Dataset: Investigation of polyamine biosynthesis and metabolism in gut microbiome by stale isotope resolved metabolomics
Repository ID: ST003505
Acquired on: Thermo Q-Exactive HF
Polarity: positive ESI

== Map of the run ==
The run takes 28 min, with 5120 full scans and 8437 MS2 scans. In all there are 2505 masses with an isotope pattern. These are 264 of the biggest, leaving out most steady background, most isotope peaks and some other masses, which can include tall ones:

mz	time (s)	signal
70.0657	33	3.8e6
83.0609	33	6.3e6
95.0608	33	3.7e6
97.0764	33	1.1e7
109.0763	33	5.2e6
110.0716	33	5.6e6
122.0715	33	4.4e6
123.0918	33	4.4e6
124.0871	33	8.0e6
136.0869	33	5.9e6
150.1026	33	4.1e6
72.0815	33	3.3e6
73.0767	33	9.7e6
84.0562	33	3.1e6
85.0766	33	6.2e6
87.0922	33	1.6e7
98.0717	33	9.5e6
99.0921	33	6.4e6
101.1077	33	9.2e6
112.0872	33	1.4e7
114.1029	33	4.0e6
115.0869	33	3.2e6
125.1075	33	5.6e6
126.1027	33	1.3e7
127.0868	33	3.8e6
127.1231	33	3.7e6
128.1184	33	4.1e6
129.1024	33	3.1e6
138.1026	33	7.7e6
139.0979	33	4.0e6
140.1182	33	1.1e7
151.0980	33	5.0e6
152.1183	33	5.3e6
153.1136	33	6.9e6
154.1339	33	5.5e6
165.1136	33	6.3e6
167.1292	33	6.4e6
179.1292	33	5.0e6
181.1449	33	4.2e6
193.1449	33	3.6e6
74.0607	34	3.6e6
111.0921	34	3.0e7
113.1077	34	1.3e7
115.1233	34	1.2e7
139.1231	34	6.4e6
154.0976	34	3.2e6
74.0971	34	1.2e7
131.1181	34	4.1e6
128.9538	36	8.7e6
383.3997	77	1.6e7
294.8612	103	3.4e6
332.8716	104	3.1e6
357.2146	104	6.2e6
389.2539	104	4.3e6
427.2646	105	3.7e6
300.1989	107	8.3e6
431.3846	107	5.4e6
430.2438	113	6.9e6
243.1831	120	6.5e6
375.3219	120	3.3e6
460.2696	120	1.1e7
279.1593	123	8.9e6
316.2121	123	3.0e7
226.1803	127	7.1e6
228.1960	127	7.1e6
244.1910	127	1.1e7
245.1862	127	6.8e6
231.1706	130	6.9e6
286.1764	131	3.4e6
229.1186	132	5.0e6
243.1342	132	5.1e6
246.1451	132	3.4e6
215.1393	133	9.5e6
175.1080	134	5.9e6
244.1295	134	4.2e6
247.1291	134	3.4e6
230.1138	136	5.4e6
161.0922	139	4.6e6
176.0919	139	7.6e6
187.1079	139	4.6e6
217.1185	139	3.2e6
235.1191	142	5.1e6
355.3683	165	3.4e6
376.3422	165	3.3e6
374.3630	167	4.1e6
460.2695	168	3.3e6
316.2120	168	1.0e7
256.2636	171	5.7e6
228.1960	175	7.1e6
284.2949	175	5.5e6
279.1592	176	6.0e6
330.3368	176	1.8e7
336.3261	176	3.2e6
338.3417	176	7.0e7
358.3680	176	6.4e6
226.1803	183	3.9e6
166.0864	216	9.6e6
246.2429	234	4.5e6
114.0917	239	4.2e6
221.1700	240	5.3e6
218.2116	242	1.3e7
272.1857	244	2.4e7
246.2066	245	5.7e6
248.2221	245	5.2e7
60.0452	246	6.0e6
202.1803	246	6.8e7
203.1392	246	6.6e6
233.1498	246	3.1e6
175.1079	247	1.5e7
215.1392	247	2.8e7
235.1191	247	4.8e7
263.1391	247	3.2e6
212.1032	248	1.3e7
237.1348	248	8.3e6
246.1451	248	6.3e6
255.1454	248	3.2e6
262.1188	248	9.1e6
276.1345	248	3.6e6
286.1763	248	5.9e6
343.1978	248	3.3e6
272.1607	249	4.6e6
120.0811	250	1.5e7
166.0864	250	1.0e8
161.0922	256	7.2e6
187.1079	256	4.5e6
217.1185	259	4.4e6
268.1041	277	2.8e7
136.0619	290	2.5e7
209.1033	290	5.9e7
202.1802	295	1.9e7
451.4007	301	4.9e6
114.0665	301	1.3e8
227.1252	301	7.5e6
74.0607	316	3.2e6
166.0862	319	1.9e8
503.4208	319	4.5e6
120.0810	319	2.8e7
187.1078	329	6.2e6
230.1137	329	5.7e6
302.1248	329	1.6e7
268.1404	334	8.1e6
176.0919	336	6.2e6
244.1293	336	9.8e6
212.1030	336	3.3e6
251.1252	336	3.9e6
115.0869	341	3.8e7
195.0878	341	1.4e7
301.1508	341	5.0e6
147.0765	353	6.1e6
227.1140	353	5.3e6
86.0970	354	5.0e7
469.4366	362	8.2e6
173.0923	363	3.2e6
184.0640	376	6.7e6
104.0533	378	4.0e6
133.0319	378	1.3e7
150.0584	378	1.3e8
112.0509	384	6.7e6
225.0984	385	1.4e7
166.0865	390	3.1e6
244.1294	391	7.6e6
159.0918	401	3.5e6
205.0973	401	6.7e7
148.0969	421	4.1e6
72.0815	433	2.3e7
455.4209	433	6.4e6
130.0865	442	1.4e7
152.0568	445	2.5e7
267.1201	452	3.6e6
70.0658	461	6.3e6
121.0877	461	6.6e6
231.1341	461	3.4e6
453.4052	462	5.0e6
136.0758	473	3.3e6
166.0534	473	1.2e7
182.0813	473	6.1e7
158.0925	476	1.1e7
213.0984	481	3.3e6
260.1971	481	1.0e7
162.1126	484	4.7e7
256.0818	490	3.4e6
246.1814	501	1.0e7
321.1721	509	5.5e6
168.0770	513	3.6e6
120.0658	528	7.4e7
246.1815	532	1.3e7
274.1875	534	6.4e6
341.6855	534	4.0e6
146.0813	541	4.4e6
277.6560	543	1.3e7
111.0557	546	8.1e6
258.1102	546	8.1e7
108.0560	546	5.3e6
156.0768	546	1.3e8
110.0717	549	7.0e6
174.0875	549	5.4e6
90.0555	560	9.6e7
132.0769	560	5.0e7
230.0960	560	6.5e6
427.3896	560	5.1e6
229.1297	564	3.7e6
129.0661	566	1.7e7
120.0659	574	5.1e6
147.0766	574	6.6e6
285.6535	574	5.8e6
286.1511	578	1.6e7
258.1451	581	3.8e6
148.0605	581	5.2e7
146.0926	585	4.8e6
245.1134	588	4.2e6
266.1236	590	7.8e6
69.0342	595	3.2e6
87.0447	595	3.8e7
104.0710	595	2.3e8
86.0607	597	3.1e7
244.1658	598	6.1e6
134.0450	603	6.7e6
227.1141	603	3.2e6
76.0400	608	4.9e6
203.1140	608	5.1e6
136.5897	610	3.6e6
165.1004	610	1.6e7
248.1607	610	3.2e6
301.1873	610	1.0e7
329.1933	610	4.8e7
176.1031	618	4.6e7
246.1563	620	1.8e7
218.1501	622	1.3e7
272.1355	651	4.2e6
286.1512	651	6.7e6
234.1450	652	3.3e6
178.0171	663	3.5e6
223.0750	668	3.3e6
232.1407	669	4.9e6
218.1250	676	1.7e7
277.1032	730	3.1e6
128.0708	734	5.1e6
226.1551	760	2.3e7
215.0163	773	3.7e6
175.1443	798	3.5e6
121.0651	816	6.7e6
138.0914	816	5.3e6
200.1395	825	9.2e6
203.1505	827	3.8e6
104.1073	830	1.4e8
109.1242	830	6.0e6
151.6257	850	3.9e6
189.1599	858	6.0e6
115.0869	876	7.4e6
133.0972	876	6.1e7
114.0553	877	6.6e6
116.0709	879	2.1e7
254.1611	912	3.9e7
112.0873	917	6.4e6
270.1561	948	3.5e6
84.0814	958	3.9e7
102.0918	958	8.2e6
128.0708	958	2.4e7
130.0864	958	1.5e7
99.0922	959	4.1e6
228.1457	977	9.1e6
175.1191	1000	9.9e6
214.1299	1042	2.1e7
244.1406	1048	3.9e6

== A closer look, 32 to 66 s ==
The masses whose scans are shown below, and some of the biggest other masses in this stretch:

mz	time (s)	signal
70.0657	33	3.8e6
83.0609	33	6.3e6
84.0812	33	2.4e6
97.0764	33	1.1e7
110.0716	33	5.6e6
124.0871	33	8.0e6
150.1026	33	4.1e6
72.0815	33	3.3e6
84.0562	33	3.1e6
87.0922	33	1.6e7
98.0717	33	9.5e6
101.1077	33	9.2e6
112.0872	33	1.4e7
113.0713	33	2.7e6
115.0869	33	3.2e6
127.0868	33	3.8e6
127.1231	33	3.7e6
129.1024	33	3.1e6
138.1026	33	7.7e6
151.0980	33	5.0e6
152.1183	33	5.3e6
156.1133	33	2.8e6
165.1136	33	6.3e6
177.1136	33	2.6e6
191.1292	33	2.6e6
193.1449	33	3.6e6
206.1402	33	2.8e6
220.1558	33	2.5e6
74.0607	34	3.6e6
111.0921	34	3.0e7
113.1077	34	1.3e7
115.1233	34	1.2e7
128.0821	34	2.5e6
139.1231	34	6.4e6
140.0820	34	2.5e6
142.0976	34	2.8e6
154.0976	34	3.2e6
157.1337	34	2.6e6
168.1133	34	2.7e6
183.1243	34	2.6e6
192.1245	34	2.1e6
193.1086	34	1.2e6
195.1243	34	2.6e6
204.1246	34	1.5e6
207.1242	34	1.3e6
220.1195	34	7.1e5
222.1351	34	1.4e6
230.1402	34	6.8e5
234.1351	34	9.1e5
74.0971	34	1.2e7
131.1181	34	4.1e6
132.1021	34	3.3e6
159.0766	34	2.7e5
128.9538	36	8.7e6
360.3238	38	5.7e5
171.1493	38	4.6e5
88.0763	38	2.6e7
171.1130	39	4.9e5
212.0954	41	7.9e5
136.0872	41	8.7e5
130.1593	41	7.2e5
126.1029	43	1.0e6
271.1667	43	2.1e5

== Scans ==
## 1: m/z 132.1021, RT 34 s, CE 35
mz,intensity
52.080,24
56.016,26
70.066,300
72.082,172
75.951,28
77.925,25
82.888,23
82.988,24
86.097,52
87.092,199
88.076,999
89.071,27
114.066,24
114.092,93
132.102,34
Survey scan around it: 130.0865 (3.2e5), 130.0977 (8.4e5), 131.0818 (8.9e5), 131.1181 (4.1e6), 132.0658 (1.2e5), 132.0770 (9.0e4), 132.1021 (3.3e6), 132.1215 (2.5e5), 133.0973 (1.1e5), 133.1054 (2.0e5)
C6H14NO2+; most likely C6H13NO2 as [M+H]+. No structure assigned.
Assigned peaks:
70.066 C4H8N+ (C2H6O2 lost)
72.082 C4H10N+ (C2H4O2 lost)
86.097 C5H12N+ (CH2O2 lost)
88.076 C4H10NO+ (C2H4O lost)
114.092 C6H12NO+ (H2O lost)
132.102 precursor
Ranked candidates for C6H13NO2 [M+H]+:
4-(2-Hydroxyethyl)morpholine, OCCN1CCOCC1 (17%)
none of these (83%)

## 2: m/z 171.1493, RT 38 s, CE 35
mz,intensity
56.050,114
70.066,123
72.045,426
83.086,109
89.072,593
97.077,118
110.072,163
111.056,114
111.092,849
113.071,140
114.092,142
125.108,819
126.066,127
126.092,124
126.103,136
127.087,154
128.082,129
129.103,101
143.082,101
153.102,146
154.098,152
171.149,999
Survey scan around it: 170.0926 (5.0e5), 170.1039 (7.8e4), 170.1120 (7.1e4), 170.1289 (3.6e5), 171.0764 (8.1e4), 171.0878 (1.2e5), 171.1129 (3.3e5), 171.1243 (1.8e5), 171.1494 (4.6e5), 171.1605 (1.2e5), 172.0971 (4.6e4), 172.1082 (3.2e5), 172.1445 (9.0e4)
C9H19N2O+; most likely C9H18N2O as [M+H]+. No structure assigned. The spectrum may be mixed.
Assigned peaks:
56.050 C3H6N+
70.066 C4H8N+
72.045 C3H6NO+ (C6H13N lost)
83.086 C6H11+ (C3H8N2O lost)
89.072 C3H9N2O+ (C6H10 lost)
97.077 C5H9N2+ (C4H10O lost)
111.092 C6H11N2+ (C3H8O lost)
113.071 C5H9N2O+ (C4H10 lost)
114.092 C6H12NO+ (C3H7N lost)
125.108 C7H13N2+ (C2H6O lost)
126.092 C7H12NO+ (C2H7N lost)
127.087 C6H11N2O+ (C3H8 lost)
129.103 C6H13N2O+ (C3H6 lost)
171.149 precursor

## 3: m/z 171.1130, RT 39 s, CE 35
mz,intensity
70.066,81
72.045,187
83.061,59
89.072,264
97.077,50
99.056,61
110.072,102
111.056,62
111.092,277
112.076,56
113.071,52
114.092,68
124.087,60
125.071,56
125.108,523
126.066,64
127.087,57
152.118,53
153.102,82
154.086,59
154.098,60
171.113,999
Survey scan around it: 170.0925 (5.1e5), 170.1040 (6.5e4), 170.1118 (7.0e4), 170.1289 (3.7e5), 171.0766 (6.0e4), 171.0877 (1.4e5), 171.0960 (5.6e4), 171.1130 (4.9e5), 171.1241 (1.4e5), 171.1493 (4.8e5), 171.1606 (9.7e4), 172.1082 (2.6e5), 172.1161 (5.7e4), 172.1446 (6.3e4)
C8H15N2O2+; most likely C8H14N2O2 as [M+H]+. No structure assigned. The spectrum may be mixed.
Assigned peaks:
70.066 C4H8N+
72.045 C3H6NO+ (C5H9NO lost)
83.061 C4H7N2+ (C4H8O2 lost)
89.072 C3H9N2O+ (C5H6O lost)
97.077 C5H9N2+ (C3H6O2 lost)
99.056 C4H7N2O+ (C4H8O lost)
111.056 C5H7N2O+ (C3H8O lost)
111.092 C6H11N2+ (C2H4O2 lost)
112.076 C6H10NO+ (C2H5NO lost)
113.071 C5H9N2O+ (C3H6O lost)
114.092 C6H12NO+ (C2H3NO lost)
125.071 C6H9N2O+ (C2H6O lost)
125.108 C7H13N2+ (CH2O2 lost)
127.087 C6H11N2O+ (C2H4O lost)
153.102 C8H13N2O+ (H2O lost)
154.086 C8H12NO2+ (NH3 lost)
171.113 precursor

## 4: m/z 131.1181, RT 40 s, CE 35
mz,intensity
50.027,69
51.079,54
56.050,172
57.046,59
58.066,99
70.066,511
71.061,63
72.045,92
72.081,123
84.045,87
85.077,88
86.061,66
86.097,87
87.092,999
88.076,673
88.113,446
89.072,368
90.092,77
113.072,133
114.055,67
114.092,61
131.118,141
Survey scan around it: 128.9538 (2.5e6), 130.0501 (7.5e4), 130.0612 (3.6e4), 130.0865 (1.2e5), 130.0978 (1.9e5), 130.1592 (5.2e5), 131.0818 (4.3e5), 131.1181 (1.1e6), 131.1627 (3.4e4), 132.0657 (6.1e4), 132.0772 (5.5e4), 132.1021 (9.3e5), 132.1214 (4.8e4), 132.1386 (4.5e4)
C6H15N2O+; most likely C6H14N2O as [M+H]+. No structure assigned.
Assigned peaks:
56.050 C3H6N+ (C3H9NO lost)
57.046 C2H5N2+ (C4H10O lost)
58.066 C3H8N+ (C3H7NO lost)
70.066 C4H8N+ (C2H7NO lost)
71.061 C3H7N2+ (C3H8O lost)
72.045 C3H6NO+ (C3H9N lost)
72.081 C4H10N+ (C2H5NO lost)
85.077 C4H9N2+ (C2H6O lost)
86.061 C4H8NO+ (C2H7N lost)
86.097 C5H12N+ (CH3NO lost)
87.092 C4H11N2+ (C2H4O lost)
88.076 C4H10NO+ (C2H5N lost)
88.113 C5H14N+ (HNCO lost)
89.072 C3H9N2O+ (C3H6 lost)
90.092 C4H12NO+ (C2H3N lost)
114.092 C6H12NO+ (NH3 lost)
131.118 precursor

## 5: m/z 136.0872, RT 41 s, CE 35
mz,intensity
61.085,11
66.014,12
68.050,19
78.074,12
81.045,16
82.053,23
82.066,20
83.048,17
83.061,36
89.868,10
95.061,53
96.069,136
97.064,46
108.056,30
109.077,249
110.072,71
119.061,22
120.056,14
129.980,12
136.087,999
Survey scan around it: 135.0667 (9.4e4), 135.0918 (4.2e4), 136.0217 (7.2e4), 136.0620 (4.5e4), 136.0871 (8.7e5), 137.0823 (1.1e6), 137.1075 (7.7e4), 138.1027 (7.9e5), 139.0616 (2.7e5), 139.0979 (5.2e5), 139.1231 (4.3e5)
Composition C7H10N3+; not identified further.
Assigned peaks:
68.050 C4H6N+ (C3H4N2 lost)
81.045 C4H5N2+ (C3H5N lost)
82.066 C5H8N+ (C2H2N2 lost)
83.061 C4H7N2+ (C3H3N lost)
95.061 C5H7N2+ (C2H3N lost)
108.056 C5H6N3+ (C2H4 lost)
109.077 C6H9N2+ (HCN lost)
110.072 C5H8N3+ (C2H2 lost)
119.061 C7H7N2+ (NH3 lost)
120.056 C6H6N3+ (CH4 lost)
136.087 precursor

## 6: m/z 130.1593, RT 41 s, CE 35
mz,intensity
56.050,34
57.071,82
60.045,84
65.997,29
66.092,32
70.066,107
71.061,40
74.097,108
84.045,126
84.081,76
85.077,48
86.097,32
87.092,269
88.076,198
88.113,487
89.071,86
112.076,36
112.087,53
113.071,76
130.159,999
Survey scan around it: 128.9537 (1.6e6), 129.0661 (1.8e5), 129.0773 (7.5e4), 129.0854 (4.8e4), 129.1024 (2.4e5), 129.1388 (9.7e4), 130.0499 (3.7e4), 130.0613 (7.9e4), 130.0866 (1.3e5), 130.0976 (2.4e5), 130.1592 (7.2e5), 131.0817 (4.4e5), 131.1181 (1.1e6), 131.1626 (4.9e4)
Tentative composition C8H20N+.

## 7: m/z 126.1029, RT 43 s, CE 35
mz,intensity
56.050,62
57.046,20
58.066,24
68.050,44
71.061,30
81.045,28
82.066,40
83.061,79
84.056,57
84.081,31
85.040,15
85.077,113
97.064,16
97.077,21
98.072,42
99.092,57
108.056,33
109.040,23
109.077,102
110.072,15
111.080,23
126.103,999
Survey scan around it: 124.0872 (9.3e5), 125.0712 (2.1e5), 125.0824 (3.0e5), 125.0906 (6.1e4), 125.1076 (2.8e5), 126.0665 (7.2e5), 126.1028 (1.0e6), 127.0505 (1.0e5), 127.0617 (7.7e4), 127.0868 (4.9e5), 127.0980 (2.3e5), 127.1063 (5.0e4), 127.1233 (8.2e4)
Composition C6H12N3+; not identified further. This scan alone may not settle the call.
Assigned peaks:
56.050 C3H6N+ (C3H6N2 lost)
57.046 C2H5N2+ (C4H7N lost)
58.066 C3H8N+ (C3H4N2 lost)
68.050 C4H6N+ (C2H6N2 lost)
71.061 C3H7N2+ (C3H5N lost)
81.045 C4H5N2+ (C2H7N lost)
82.066 C5H8N+ (CH4N2 lost)
83.061 C4H7N2+ (C2H5N lost)
84.056 C3H6N3+ (C3H6 lost)
84.081 C5H10N+ (CH2N2 lost)
85.077 C4H9N2+ (C2H3N lost)
97.077 C5H9N2+ (CH3N lost)
98.072 C4H8N3+ (C2H4 lost)
99.092 C5H11N2+ (HCN lost)
109.077 C6H9N2+ (NH3 lost)
110.072 C5H8N3+ (CH4 lost)
126.103 precursor

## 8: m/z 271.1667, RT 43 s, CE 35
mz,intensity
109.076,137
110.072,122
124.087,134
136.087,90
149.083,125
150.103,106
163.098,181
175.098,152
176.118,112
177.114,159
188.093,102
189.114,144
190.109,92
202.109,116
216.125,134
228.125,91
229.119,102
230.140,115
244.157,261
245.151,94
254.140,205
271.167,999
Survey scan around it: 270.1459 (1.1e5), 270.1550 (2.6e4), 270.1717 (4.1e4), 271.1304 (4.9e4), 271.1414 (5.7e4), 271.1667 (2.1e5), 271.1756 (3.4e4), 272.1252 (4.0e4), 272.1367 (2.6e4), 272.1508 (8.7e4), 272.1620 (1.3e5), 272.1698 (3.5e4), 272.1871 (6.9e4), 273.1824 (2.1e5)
Tentative composition C14H19N6+.
Assigned peaks:
109.076 C6H9N2+
110.072 C5H8N3+
124.087 C6H10N3+
136.087 C7H10N3+
149.083 C7H9N4+
150.103 C8H12N3+
163.098 C8H11N4+
175.098 C9H11N4+ (C5H8N2 lost)
176.118 C10H14N3+ (C4H5N3 lost)
188.093 C9H10N5+ (C5H9N lost)
189.114 C10H13N4+ (C4H6N2 lost)
190.109 C9H12N5+ (C5H7N lost)
202.109 C10H12N5+ (C4H7N lost)
216.125 C11H14N5+ (C3H5N lost)
228.125 C12H14N5+ (C2H5N lost)
230.140 C12H16N5+ (C2H3N lost)
244.157 C13H18N5+ (HCN lost)
245.151 C12H17N6+ (C2H2 lost)
254.140 C14H16N5+ (NH3 lost)
271.167 precursor

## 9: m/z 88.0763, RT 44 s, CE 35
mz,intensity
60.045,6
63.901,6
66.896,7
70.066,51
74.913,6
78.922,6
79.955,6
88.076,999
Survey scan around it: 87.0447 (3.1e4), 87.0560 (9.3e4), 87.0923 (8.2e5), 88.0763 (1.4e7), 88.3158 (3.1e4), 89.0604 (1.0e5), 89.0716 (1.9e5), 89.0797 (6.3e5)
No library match. Formula: undetermined. Precursor loses H2O to 70.066, C2H4 to 60.045. Low-mass fragments fit 70.066 C4H8N+. Commonly read as 70.066 (proline immonium), though other structures fit.

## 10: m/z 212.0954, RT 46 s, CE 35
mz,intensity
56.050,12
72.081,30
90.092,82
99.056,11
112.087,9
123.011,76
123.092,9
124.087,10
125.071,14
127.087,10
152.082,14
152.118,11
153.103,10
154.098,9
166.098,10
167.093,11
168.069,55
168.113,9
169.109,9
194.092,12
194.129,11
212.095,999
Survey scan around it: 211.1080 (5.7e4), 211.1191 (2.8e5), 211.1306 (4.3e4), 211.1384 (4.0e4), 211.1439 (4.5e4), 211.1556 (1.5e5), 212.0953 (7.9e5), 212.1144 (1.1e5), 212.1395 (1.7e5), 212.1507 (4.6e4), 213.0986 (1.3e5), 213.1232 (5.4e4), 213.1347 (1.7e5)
Composition C7H18NO4S+; not identified further. Class: Organic sulfonic acids and derivatives. This scan alone may not settle the call.
Assigned peaks:
56.050 C3H6N+
72.081 C4H10N+
90.092 C4H12NO+
123.011 C3H7O3S+ (C4H11NO lost)
168.069 C5H14NO3S+ (C2H4O lost)
212.095 precursor

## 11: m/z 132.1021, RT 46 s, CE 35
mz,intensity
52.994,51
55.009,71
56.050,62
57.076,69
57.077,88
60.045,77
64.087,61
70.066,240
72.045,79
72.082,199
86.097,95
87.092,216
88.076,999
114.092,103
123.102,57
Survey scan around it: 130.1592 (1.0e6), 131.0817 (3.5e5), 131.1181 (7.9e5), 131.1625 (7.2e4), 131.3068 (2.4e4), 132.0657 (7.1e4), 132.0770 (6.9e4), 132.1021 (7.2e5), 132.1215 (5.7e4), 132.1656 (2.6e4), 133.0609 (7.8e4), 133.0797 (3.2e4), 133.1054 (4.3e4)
C6H14NO2+; most likely C6H13NO2 as [M+H]+. No structure assigned.
Assigned peaks:
56.050 C3H6N+ (C3H8O2 lost)
60.045 C2H6NO+ (C4H8O lost)
70.066 C4H8N+ (C2H6O2 lost)
72.045 C3H6NO+ (C3H8O lost)
72.082 C4H10N+ (C2H4O2 lost)
86.097 C5H12N+ (CH2O2 lost)
88.076 C4H10NO+ (C2H4O lost)
114.092 C6H12NO+ (H2O lost)
Ranked candidates for C6H13NO2 [M+H]+:
4-(2-Hydroxyethyl)morpholine, OCCN1CCOCC1 (17%)
none of these (83%)

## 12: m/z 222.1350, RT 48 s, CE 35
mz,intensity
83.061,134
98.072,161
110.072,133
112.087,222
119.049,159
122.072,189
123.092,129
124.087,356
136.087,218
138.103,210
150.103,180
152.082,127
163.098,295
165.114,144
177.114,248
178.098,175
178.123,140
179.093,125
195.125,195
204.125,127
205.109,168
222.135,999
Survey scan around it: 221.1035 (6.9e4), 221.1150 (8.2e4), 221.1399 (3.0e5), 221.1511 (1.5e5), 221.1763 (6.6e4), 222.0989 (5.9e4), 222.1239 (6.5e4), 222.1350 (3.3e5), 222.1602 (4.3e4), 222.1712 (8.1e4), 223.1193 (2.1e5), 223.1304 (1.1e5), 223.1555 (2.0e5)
Composition C10H16N5O+; not identified further. Another ion of the same compound would help confirm this.
Assigned peaks:
83.061 C4H7N2+
98.072 C4H8N3+
110.072 C5H8N3+
112.087 C5H10N3+
122.072 C6H8N3+
123.092 C7H11N2+ (C3H5N3O lost)
124.087 C6H10N3+ (C4H6N2O lost)
136.087 C7H10N3+ (C3H6N2O lost)
138.103 C7H12N3+ (C3H4N2O lost)
150.103 C8H12N3+ (C2H4N2O lost)
152.082 C7H10N3O+ (C3H6N2 lost)
163.098 C8H11N4+ (C2H5NO lost)
165.114 C8H13N4+ (C2H3NO lost)
178.098 C9H12N3O+ (CH4N2 lost)
178.123 C9H14N4+•
179.093 C8H11N4O+ (C2H5N lost)
195.125 C9H15N4O+ (HCN lost)
204.125 C10H14N5+ (H2O lost)
205.109 C10H13N4O+ (NH3 lost)
222.135 precursor

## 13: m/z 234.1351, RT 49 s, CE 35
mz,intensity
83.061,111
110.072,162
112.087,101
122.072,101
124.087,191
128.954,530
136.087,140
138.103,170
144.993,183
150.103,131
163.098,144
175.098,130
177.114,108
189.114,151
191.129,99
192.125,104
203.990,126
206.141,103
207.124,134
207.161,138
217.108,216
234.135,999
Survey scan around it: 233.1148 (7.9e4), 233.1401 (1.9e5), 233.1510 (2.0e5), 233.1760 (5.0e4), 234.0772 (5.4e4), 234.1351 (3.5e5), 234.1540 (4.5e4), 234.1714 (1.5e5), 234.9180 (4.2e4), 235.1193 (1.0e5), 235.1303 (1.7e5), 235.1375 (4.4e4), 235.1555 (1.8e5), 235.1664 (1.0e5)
Tentative composition C11H16N5O+. The call may need more than this one scan. The spectrum may be mixed.
Assigned peaks:
83.061 C4H7N2+
110.072 C5H8N3+
112.087 C5H10N3+
122.072 C6H8N3+
124.087 C6H10N3+
136.087 C7H10N3+ (C4H6N2O lost)
138.103 C7H12N3+ (C4H4N2O lost)
150.103 C8H12N3+ (C3H4N2O lost)
163.098 C8H11N4+ (C3H5NO lost)
175.098 C9H11N4+ (C2H5NO lost)
189.114 C10H13N4+ (CH3NO lost)
191.129 C10H15N4+ (HNCO lost)
192.125 C9H14N5+ (C2H2O lost)
206.141 C10H16N5+ (CO lost)
207.124 C10H15N4O+ (HCN lost)
217.108 C11H13N4O+ (NH3 lost)
234.135 precursor

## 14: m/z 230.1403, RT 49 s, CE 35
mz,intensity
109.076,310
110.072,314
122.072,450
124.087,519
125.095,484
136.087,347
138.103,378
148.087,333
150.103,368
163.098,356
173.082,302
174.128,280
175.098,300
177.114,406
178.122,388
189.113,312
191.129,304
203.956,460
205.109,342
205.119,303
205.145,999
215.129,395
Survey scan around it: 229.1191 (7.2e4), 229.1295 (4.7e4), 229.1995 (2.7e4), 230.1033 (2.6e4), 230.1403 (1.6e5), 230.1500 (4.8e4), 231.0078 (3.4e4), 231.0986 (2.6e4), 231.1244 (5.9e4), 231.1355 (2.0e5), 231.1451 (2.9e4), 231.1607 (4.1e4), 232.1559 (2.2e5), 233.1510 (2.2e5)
Tentative composition C12H16N5+. The call may need more than this one scan.
Assigned peaks:
109.076 C6H9N2+
110.072 C5H8N3+
122.072 C6H8N3+
124.087 C6H10N3+
136.087 C7H10N3+ (C5H6N2 lost)
138.103 C7H12N3+ (C5H4N2 lost)
148.087 C8H10N3+ (C4H6N2 lost)
150.103 C8H12N3+ (C4H4N2 lost)
163.098 C8H11N4+ (C4H5N lost)
173.082 C9H9N4+ (C3H7N lost)
175.098 C9H11N4+ (C3H5N lost)
178.122 C9H14N4+•
191.129 C10H15N4+ (C2HN lost)

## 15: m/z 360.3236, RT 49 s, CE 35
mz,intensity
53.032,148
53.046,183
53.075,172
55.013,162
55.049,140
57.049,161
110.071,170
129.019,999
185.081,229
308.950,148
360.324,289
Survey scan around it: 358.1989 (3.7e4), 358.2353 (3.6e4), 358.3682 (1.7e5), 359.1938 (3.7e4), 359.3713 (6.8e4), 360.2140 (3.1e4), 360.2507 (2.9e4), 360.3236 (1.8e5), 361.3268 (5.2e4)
Composition C22H43NNaO+; not identified further. Another ion of the same compound would help confirm this.

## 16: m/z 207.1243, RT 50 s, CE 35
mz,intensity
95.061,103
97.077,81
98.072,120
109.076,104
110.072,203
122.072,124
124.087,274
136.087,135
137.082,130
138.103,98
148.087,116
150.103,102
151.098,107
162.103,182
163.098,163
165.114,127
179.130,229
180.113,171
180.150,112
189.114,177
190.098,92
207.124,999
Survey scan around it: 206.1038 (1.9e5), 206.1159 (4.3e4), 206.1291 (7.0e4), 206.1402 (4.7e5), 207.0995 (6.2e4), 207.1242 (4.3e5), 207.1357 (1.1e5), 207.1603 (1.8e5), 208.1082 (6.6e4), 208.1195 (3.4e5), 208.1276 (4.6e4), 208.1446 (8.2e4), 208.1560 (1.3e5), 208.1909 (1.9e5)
Tentative composition C10H15N4O+. The spectrum may be mixed.
Assigned peaks:
95.061 C5H7N2+
97.077 C5H9N2+
98.072 C4H8N3+
109.076 C6H9N2+ (C4H6N2O lost)
110.072 C5H8N3+ (C5H7NO lost)
122.072 C6H8N3+ (C4H7NO lost)
124.087 C6H10N3+ (C4H5NO lost)
136.087 C7H10N3+ (C3H5NO lost)
137.082 C6H9N4+ (C4H6O lost)
138.103 C7H12N3+ (C3H3NO lost)
148.087 C8H10N3+ (C2H5NO lost)
150.103 C8H12N3+ (C2H3NO lost)
151.098 C7H11N4+ (C3H4O lost)
162.103 C9H12N3+ (CH3NO lost)
163.098 C8H11N4+ (C2H4O lost)
165.114 C8H13N4+ (C2H2O lost)
179.130 C9H15N4+ (CO lost)
180.113 C9H14N3O+ (HCN lost)
189.114 C10H13N4+ (H2O lost)
190.098 C10H12N3O+ (NH3 lost)
207.124 precursor

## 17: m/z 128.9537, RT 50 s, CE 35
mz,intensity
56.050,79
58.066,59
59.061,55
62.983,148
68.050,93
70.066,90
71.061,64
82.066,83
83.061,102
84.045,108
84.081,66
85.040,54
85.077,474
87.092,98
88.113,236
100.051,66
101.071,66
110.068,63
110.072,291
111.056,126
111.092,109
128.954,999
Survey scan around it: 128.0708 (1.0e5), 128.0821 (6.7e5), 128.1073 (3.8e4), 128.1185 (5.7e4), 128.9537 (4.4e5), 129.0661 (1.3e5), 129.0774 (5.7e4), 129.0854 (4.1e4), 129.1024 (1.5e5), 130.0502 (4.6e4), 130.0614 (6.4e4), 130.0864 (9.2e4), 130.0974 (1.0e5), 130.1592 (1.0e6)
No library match. Formula: undetermined.

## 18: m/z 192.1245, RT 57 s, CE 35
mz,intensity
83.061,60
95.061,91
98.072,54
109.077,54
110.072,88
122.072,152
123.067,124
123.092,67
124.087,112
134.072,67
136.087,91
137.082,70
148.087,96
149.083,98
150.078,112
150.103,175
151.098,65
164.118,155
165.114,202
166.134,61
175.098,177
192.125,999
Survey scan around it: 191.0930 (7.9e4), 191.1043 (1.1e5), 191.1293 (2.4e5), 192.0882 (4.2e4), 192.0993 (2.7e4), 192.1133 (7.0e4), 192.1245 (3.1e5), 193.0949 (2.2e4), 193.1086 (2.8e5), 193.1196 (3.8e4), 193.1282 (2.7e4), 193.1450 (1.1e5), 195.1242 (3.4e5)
Tentative composition C9H14N5+.
Assigned peaks:
83.061 C4H7N2+
95.061 C5H7N2+ (C4H7N3 lost)
98.072 C4H8N3+ (C5H6N2 lost)
109.077 C6H9N2+ (C3H5N3 lost)
110.072 C5H8N3+ (C4H6N2 lost)
122.072 C6H8N3+ (C3H6N2 lost)
123.067 C5H7N4+ (C4H7N lost)
123.092 C7H11N2+ (C2H3N3 lost)
124.087 C6H10N3+ (C3H4N2 lost)
134.072 C7H8N3+ (C2H6N2 lost)
136.087 C7H10N3+ (C2H4N2 lost)
137.082 C6H9N4+ (C3H5N lost)
148.087 C8H10N3+ (CH4N2 lost)
149.083 C7H9N4+ (C2H5N lost)
150.078 C6H8N5+ (C3H6 lost)
150.103 C8H12N3+ (CH2N2 lost)
151.098 C7H11N4+ (C2H3N lost)
165.114 C8H13N4+ (HCN lost)
175.098 C9H11N4+ (NH3 lost)
192.125 precursor

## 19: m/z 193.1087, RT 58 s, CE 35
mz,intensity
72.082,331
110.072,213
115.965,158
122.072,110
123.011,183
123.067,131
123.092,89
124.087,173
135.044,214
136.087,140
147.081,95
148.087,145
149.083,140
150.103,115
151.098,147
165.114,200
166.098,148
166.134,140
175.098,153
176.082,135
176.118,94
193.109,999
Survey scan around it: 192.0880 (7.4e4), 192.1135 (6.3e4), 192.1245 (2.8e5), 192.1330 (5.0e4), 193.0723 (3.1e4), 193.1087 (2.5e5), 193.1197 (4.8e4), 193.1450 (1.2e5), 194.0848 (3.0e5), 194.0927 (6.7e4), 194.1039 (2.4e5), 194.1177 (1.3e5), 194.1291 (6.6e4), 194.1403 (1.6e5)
Tentative composition C9H13N4O+.
Assigned peaks:
72.082 C4H10N+
110.072 C5H8N3+ (C4H5NO lost)
122.072 C6H8N3+ (C3H5NO lost)
123.067 C5H7N4+ (C4H6O lost)
123.092 C7H11N2+ (C2H2N2O lost)
124.087 C6H10N3+ (C3H3NO lost)
136.087 C7H10N3+ (C2H3NO lost)
147.081 C8H9N3+•
148.087 C8H10N3+ (CH3NO lost)
149.083 C7H9N4+ (C2H4O lost)
150.103 C8H12N3+ (HNCO lost)
151.098 C7H11N4+ (C2H2O lost)
165.114 C8H13N4+ (CO lost)
166.098 C8H12N3O+ (HCN lost)
175.098 C9H11N4+ (H2O lost)
176.082 C9H10N3O+ (NH3 lost)
193.109 precursor

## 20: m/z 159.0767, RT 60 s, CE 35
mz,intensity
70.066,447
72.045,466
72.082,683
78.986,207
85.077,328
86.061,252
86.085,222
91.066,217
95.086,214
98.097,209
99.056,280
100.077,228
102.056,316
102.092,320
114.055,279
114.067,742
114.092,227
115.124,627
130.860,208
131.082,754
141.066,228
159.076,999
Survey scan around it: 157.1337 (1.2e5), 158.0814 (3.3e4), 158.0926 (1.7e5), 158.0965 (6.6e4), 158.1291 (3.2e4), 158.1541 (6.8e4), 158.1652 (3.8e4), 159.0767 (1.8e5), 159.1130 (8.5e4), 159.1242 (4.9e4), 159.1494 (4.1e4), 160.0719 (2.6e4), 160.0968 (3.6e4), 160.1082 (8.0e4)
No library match. Formula: undetermined. Precursor loses CO to 131.082, CH3NO to 114.055, C2H4O2 to 99.056, C2H2O3 to 85.077. Low-mass fragments fit 141.066 C6H9N2O2+, 131.082 C5H11N2O2+, 114.067 C4H8N3O+, 114.055 C5H8NO2+, 102.056 C4H8NO2+, 100.077 C5H10NO+, 99.056 C4H7N2O+, 86.061 C4H8NO+, 85.077 C4H9N2+, 72.082 C4H10N+, 72.045 C3H6NO+, 70.066 C4H8N+. Commonly read as 70.066 (proline immonium), though other structures fit.

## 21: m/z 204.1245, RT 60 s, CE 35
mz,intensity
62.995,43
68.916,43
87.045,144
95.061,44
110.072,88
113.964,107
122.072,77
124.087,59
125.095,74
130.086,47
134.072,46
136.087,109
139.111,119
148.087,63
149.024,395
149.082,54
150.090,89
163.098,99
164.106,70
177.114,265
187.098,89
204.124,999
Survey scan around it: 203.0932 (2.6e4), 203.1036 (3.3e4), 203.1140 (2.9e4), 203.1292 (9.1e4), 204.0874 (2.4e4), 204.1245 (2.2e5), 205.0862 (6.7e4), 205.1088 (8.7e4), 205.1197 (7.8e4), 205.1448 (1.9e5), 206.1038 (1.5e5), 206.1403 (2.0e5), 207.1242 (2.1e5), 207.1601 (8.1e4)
Tentative composition C10H14N5+.
Assigned peaks:
95.061 C5H7N2+
110.072 C5H8N3+ (C5H6N2 lost)
122.072 C6H8N3+ (C4H6N2 lost)
124.087 C6H10N3+ (C4H4N2 lost)
134.072 C7H8N3+ (C3H6N2 lost)
136.087 C7H10N3+ (C3H4N2 lost)
148.087 C8H10N3+ (C2H4N2 lost)
149.082 C7H9N4+ (C3H5N lost)
150.090 C7H10N4+•
163.098 C8H11N4+ (C2H3N lost)
164.106 C8H12N4+•
187.098 C10H11N4+ (NH3 lost)
204.124 precursor

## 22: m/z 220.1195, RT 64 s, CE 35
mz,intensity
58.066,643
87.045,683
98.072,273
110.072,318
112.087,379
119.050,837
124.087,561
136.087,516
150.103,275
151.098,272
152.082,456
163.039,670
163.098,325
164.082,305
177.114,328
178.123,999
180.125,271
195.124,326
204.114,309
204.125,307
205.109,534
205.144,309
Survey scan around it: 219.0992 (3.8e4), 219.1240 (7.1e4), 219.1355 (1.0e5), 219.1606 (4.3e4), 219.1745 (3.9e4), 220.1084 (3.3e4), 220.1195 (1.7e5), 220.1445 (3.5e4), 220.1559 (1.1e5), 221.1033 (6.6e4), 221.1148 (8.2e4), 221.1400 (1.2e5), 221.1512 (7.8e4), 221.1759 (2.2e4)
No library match. Formula: undetermined. Precursor loses HNCO to 177.114, C6H10O5 to 58.066. Low-mass fragments fit 163.098 C8H11N4+, 152.082 C7H10N3O+, 151.098 C6H15O4+, 150.103 C8H12N3+, 136.087 C7H10N3+, 124.087 C6H10N3+, 112.087 C5H10N3+, 110.072 C5H8N3+, 98.072 C4H8N3+, 87.045 C4H7O2+. Commonly read as 110.072 (histidine immonium), though other structures fit. The spectrum may be mixed.

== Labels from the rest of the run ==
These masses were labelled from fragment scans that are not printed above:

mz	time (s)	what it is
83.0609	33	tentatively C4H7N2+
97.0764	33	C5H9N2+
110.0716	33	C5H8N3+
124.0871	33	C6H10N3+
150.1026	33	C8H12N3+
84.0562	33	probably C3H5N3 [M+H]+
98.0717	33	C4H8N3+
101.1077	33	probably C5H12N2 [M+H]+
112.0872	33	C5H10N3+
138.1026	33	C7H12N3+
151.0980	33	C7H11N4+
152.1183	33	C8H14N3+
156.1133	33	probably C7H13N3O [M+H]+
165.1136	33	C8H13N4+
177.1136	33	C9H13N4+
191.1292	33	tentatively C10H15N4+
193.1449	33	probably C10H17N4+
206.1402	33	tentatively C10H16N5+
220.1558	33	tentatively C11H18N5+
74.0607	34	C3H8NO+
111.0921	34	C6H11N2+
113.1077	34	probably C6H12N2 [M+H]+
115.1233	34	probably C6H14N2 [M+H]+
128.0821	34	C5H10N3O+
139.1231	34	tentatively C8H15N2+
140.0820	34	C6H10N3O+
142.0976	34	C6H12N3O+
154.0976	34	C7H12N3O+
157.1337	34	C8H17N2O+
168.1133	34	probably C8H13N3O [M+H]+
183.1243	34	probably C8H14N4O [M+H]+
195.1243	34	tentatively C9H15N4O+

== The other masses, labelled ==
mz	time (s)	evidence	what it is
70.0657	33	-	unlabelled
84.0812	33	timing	probably [M+H-NH3]+ of the molecule that gives 101.1077 (C5H12N2)
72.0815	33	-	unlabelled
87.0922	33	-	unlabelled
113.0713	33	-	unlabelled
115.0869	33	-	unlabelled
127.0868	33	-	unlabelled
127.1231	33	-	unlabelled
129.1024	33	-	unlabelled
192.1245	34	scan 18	tentatively C9H14N5+
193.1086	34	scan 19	tentatively C9H13N4O+
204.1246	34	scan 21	tentatively C10H14N5+
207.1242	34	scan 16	tentatively C10H15N4O+ (the spectrum may be mixed)
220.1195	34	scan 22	unlabelled
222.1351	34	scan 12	probably C10H16N5O+
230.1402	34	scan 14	tentatively C12H16N5+
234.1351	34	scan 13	tentatively C11H16N5O+ (the spectrum may be mixed)
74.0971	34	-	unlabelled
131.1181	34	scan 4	probably C6H14N2O [M+H]+
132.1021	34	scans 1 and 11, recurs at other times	probably C6H13NO2 [M+H]+ (perhaps background, or a peak's tail)
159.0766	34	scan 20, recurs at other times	unlabelled (perhaps background, or a peak's tail)
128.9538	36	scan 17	unlabelled
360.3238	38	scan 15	probably C22H43NNaO+
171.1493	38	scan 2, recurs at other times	probably C9H18N2O [M+H]+ (the spectrum may be mixed) (perhaps background, or a peak's tail)
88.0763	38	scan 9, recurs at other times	unlabelled (perhaps background, or a peak's tail)
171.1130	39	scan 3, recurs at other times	probably C8H14N2O2 [M+H]+ (the spectrum may be mixed) (perhaps background, or a peak's tail)
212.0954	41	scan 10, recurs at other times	probably C7H18NO4S+ (perhaps background, or a peak's tail)
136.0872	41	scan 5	C7H10N3+
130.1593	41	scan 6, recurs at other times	tentatively C8H20N+ (perhaps background, or a peak's tail)
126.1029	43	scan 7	probably C6H12N3+
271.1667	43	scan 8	tentatively C14H19N6+

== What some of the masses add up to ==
- At 33 s, 2 masses probably come from one molecule, C5H12N2: 101.1077 [M+H]+ and 84.0812 [M+H-NH3]+.